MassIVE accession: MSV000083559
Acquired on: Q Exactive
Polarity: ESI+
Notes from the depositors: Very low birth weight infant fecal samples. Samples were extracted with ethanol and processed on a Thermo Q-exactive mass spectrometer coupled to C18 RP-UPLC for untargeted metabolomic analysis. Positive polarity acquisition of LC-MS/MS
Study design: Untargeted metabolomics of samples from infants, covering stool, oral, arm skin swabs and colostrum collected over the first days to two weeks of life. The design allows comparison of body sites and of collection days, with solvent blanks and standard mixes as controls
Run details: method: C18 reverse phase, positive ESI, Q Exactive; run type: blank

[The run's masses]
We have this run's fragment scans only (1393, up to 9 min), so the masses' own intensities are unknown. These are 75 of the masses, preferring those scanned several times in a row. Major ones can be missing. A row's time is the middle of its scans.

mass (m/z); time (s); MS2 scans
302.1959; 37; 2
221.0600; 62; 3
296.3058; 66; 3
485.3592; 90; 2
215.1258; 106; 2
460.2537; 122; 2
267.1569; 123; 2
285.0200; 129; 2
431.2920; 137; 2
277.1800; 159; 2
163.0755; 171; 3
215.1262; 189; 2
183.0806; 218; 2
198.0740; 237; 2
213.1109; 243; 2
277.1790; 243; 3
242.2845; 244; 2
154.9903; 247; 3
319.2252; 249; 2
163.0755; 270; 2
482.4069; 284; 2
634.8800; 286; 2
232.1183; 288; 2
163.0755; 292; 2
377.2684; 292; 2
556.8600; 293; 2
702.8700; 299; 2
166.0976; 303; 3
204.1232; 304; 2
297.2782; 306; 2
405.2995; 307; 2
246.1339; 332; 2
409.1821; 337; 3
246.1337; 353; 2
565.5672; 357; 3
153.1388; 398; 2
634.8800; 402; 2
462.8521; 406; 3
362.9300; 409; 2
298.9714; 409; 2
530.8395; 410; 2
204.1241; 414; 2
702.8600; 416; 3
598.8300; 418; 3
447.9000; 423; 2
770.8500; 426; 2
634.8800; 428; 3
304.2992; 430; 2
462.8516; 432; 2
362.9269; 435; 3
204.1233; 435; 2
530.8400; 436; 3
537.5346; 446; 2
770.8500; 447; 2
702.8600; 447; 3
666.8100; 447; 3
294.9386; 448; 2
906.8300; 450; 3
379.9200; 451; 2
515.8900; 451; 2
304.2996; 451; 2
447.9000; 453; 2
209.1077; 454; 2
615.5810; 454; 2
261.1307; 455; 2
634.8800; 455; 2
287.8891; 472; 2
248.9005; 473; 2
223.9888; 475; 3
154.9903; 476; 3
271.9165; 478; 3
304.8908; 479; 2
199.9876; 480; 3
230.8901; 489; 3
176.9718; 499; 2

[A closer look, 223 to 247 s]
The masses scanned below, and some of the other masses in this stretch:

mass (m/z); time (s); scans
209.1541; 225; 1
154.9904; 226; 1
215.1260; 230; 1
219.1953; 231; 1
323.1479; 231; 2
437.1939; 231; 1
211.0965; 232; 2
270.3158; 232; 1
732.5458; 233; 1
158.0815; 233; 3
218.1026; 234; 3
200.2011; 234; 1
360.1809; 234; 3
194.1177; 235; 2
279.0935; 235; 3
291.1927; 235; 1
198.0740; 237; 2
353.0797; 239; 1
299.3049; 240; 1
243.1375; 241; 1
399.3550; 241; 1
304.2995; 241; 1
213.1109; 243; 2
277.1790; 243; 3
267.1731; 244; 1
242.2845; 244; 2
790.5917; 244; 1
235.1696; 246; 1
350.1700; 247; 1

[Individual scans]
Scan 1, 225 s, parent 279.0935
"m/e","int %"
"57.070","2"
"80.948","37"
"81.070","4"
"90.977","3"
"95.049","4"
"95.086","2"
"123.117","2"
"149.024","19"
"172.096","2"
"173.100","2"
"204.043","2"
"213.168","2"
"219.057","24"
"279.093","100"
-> The ion is C18H16OP+.

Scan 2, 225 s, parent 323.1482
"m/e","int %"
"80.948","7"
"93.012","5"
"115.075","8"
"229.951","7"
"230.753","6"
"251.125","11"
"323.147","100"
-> Tentative composition C15H24NaO6+. This ion alone may not settle the call.

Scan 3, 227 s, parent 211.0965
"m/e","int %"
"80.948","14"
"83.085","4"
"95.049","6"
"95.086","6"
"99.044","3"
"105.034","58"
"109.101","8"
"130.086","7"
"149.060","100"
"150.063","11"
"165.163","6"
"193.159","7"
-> [M+H]+ of C11H14O4; a weak lead is 2-(2-Hydroxyethoxy)ethyl benzoate, O=C(OCCOCCO)c1ccccc1 or something close to it. (p = 0.52). Class: Benzene and substituted derivatives.
Candidates for C11H14O4 [M+H]+, with the chance of each: 2-(2-Hydroxyethoxy)ethyl benzoate, O=C(OCCOCCO)c1ccccc1 42% | not listed 58%
Assigned peaks: 83.085 C6H11+ | 95.049 C6H7O+ | 95.086 C7H11+ | 105.034 C7H5O+ | 109.101 C8H13+ | 149.060 C9H9O2+ loss of C2H6O2

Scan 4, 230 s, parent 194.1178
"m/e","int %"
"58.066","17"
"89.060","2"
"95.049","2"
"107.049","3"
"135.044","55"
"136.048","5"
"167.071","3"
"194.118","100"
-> [M]+ of C11H16NO2; a weak lead is (4-carboxyphenyl)methyl-trimethylazanium, C[N+](C)(C)Cc1ccc(C(=O)O)cc1 or something close to it. (p = 0.52).
Candidates for C11H16NO2 [M]+, with the chance of each: (4-carboxyphenyl)methyl-trimethylazanium, C[N+](C)(C)Cc1ccc(C(=O)O)cc1 39% | (3-carboxyphenyl)methyl-trimethylazanium, C[N+](C)(C)Cc1cccc(C(=O)O)c1 6% | not listed 55%
Assigned peaks: 58.066 C3H8N+ | 107.049 C7H7O+ loss of C4H9NO | 135.044 C8H7O2+ loss of C3H9N | 194.118 C11H16NO2+ (precursor)

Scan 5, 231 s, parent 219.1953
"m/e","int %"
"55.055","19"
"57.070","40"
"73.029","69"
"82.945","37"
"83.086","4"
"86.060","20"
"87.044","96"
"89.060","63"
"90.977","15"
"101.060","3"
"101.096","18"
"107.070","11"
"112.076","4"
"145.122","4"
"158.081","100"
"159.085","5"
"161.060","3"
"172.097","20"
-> The ion is C12H27O3+. (p = 0.98). Class: Organooxygen compounds. This scan alone may not settle the call.
Assigned peaks: 55.055 C4H7+ | 57.070 C4H9+ | 73.029 C3H5O2+ | 83.086 C6H11+ | 87.044 C4H7O2+ | 101.096 C6H13O+ | 107.070 C4H11O3+

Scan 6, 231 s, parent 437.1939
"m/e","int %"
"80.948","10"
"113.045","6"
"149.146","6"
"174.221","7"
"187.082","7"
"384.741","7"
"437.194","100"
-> Tentative composition C24H30NaO6+. This scan alone may not settle the call.

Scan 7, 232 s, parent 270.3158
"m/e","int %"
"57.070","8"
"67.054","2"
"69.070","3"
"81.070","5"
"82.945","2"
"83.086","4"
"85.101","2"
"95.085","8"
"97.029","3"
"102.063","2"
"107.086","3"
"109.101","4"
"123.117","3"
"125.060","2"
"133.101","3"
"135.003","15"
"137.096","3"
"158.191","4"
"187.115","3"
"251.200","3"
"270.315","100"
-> Tentative composition C18H40N+.

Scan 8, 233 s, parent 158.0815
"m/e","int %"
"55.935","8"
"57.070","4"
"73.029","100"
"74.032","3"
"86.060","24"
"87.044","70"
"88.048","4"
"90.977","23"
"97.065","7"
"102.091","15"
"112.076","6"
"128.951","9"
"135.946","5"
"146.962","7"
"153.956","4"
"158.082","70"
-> Tentative composition C7H12NO3+. (p = 0.81).
Assigned peaks: 73.029 C3H5O2+ loss of C4H7NO | 86.060 C4H8NO+ loss of C3H4O2 | 87.044 C4H7O2+ loss of C3H5NO | 97.065 C6H9O+ loss of CH3NO2 | 102.091 C5H12NO+ loss of C2O2 | 112.076 C6H10NO+ loss of CH2O2 | 158.082 C7H12NO3+ (precursor)

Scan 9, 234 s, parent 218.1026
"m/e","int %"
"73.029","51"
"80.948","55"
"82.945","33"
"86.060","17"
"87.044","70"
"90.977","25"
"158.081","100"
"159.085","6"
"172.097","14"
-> Likely formula C9H15NO5 ([M+H]+, ion C9H16NO5+). (p = 0.82).
Assigned peaks: 73.029 C3H5O2+ | 86.060 C4H8NO+ | 87.044 C4H7O2+ | 158.081 C7H12NO3+ loss of C2H4O2 | 172.097 C8H14NO3+ loss of CH2O2

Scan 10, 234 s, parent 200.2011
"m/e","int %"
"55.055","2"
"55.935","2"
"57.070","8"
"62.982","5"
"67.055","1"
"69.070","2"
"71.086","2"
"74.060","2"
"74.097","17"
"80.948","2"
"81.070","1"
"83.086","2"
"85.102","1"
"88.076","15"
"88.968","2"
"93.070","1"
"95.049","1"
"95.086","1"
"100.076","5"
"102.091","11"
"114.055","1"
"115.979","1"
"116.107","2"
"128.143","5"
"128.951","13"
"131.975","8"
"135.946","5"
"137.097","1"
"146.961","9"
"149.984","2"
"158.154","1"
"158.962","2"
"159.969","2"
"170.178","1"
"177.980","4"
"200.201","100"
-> Likely formula C12H25NO ([M+H]+, ion C12H26NO+). (p = 0.93).
Assigned peaks: 55.055 C4H7+ | 57.070 C4H9+ | 67.055 C5H7+ | 69.070 C5H9+ | 71.086 C5H11+ | 74.060 C3H8NO+ | 74.097 C4H12N+ | 81.070 C6H9+ | 83.086 C6H11+ | 85.102 C6H13+ | 88.076 C4H10NO+ | 93.070 C7H9+ | 95.086 C7H11+ | 100.076 C5H10NO+ | 102.091 C5H12NO+ loss of C7H14 | 116.107 C6H14NO+ loss of C6H12 | 128.143 C8H18N+ loss of C4H8O | 158.154 C9H20NO+ loss of C3H6 | 200.201 C12H26NO+ (precursor)

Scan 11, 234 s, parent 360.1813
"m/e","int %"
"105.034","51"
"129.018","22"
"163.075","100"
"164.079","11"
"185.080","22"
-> Tentatively Di(propylene glycol) dibenzoate, CC(COCC(C)OC(=O)c1ccccc1)OC(=O)c1ccccc1 (C20H22O5, [M+NH4]+). (p = 0.61). Class: Benzene and substituted derivatives.
Candidates for C20H22O5 [M+NH4]+, with the chance of each: Di(propylene glycol) dibenzoate, CC(COCC(C)OC(=O)c1ccccc1)OC(=O)c1ccccc1 61% | 2-(2-benzoyloxypropoxy)propyl benzoate, CC(COC(=O)c1ccccc1)OCC(C)OC(=O)c1ccccc1 14% | 2-(1-benzoyloxypropan-2-yloxy)propyl benzoate, CC(COC(=O)c1ccccc1)OC(C)COC(=O)c1ccccc1 6% | 3-(3-benzoyloxypropoxy)propyl benzoate, O=C(OCCCOCCCOC(=O)c1ccccc1)c1ccccc1 4% | not listed 15%
Assigned peaks: 105.034 C7H5O+ | 129.018 C5H5O4+ | 163.075 C10H11O2+ | 185.080 C9H13O4+

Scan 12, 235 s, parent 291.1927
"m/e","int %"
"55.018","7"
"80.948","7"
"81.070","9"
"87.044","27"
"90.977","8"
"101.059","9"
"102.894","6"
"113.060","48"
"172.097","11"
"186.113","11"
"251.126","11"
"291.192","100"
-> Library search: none. Tentative formulas, best first: C13H27N2O5+ 0.36. Low-mass fragments fit 87.044 C4H7O2+, 81.070 C6H9+, 55.018 C3H3O+.

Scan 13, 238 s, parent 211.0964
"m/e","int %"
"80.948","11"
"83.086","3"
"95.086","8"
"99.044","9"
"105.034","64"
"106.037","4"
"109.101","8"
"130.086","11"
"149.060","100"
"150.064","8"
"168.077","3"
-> [M+H]+ of C11H14O4; a weak lead is 2-(2-Hydroxyethoxy)ethyl benzoate, O=C(OCCOCCO)c1ccccc1 or something close to it. (p = 0.52).
Candidates for C11H14O4 [M+H]+, with the chance of each: 2-(2-Hydroxyethoxy)ethyl benzoate, O=C(OCCOCCO)c1ccccc1 42% | not listed 58%
Assigned peaks: 95.086 C7H11+ | 99.044 C5H7O2+ | 105.034 C7H5O+ | 109.101 C8H13+ | 149.060 C9H9O2+ loss of C2H6O2

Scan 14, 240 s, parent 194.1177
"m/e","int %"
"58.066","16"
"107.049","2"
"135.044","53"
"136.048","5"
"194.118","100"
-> [M]+ of C11H16NO2; a weak lead is (4-carboxyphenyl)methyl-trimethylazanium, C[N+](C)(C)Cc1ccc(C(=O)O)cc1 or something close to it. (p = 0.52).
Candidates for C11H16NO2 [M]+, with the chance of each: (4-carboxyphenyl)methyl-trimethylazanium, C[N+](C)(C)Cc1ccc(C(=O)O)cc1 40% | (3-carboxyphenyl)methyl-trimethylazanium, C[N+](C)(C)Cc1cccc(C(=O)O)c1 6% | not listed 54%
Assigned peaks: 58.066 C3H8N+ | 135.044 C8H7O2+ loss of C3H9N | 194.118 C11H16NO2+ (precursor)

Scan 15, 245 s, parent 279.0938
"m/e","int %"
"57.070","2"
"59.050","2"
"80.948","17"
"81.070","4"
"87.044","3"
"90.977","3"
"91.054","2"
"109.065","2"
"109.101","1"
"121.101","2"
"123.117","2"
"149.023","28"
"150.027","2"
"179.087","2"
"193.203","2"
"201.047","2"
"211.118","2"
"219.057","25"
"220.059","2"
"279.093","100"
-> The ion is C18H16OP+.

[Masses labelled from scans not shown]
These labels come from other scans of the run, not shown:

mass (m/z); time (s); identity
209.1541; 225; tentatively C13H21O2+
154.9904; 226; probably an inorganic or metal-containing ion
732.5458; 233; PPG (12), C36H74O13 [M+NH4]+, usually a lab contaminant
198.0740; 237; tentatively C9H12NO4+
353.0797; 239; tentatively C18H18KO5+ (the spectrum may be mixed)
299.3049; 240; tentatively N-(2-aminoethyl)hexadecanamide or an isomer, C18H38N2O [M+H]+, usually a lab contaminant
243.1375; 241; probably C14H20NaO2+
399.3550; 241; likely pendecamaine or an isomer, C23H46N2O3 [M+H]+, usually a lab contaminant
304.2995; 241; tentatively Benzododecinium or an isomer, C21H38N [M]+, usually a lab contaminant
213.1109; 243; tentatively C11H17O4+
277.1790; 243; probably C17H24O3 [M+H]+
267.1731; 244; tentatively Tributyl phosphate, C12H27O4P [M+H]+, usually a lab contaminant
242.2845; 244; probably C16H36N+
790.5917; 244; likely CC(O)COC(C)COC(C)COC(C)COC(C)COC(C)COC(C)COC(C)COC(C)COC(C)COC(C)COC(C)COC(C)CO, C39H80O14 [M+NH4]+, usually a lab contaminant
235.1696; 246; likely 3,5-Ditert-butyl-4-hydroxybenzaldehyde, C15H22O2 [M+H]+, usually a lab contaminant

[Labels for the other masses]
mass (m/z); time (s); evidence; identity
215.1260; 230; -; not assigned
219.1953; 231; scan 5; probably C12H27O3+
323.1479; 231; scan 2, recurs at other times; tentatively C15H24NaO6+ (perhaps background, or a peak's tail)
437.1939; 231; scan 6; tentatively C24H30NaO6+
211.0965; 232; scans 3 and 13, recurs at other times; tentatively 2-(2-Hydroxyethoxy)ethyl benzoate or an isomer, C11H14O4 [M+H]+, usually a lab contaminant (perhaps background, or a peak's tail)
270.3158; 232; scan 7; tentatively C18H40N+
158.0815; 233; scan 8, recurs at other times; tentatively C7H12NO3+ (perhaps background, or a peak's tail)
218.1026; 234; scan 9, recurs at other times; probably C9H15NO5 [M+H]+ (perhaps background, or a peak's tail)
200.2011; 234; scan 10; probably C12H25NO [M+H]+
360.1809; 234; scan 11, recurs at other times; tentatively Di(propylene glycol) dibenzoate, C20H22O5 [M+NH4]+, usually a lab contaminant (perhaps background, or a peak's tail)
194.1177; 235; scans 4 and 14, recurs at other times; tentatively (4-carboxyphenyl)methyl-trimethylazanium or an isomer, C11H16NO2 [M]+, usually a lab contaminant (perhaps background, or a peak's tail)
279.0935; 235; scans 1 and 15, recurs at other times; probably C18H16OP+ (perhaps background, or a peak's tail)
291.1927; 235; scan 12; not assigned
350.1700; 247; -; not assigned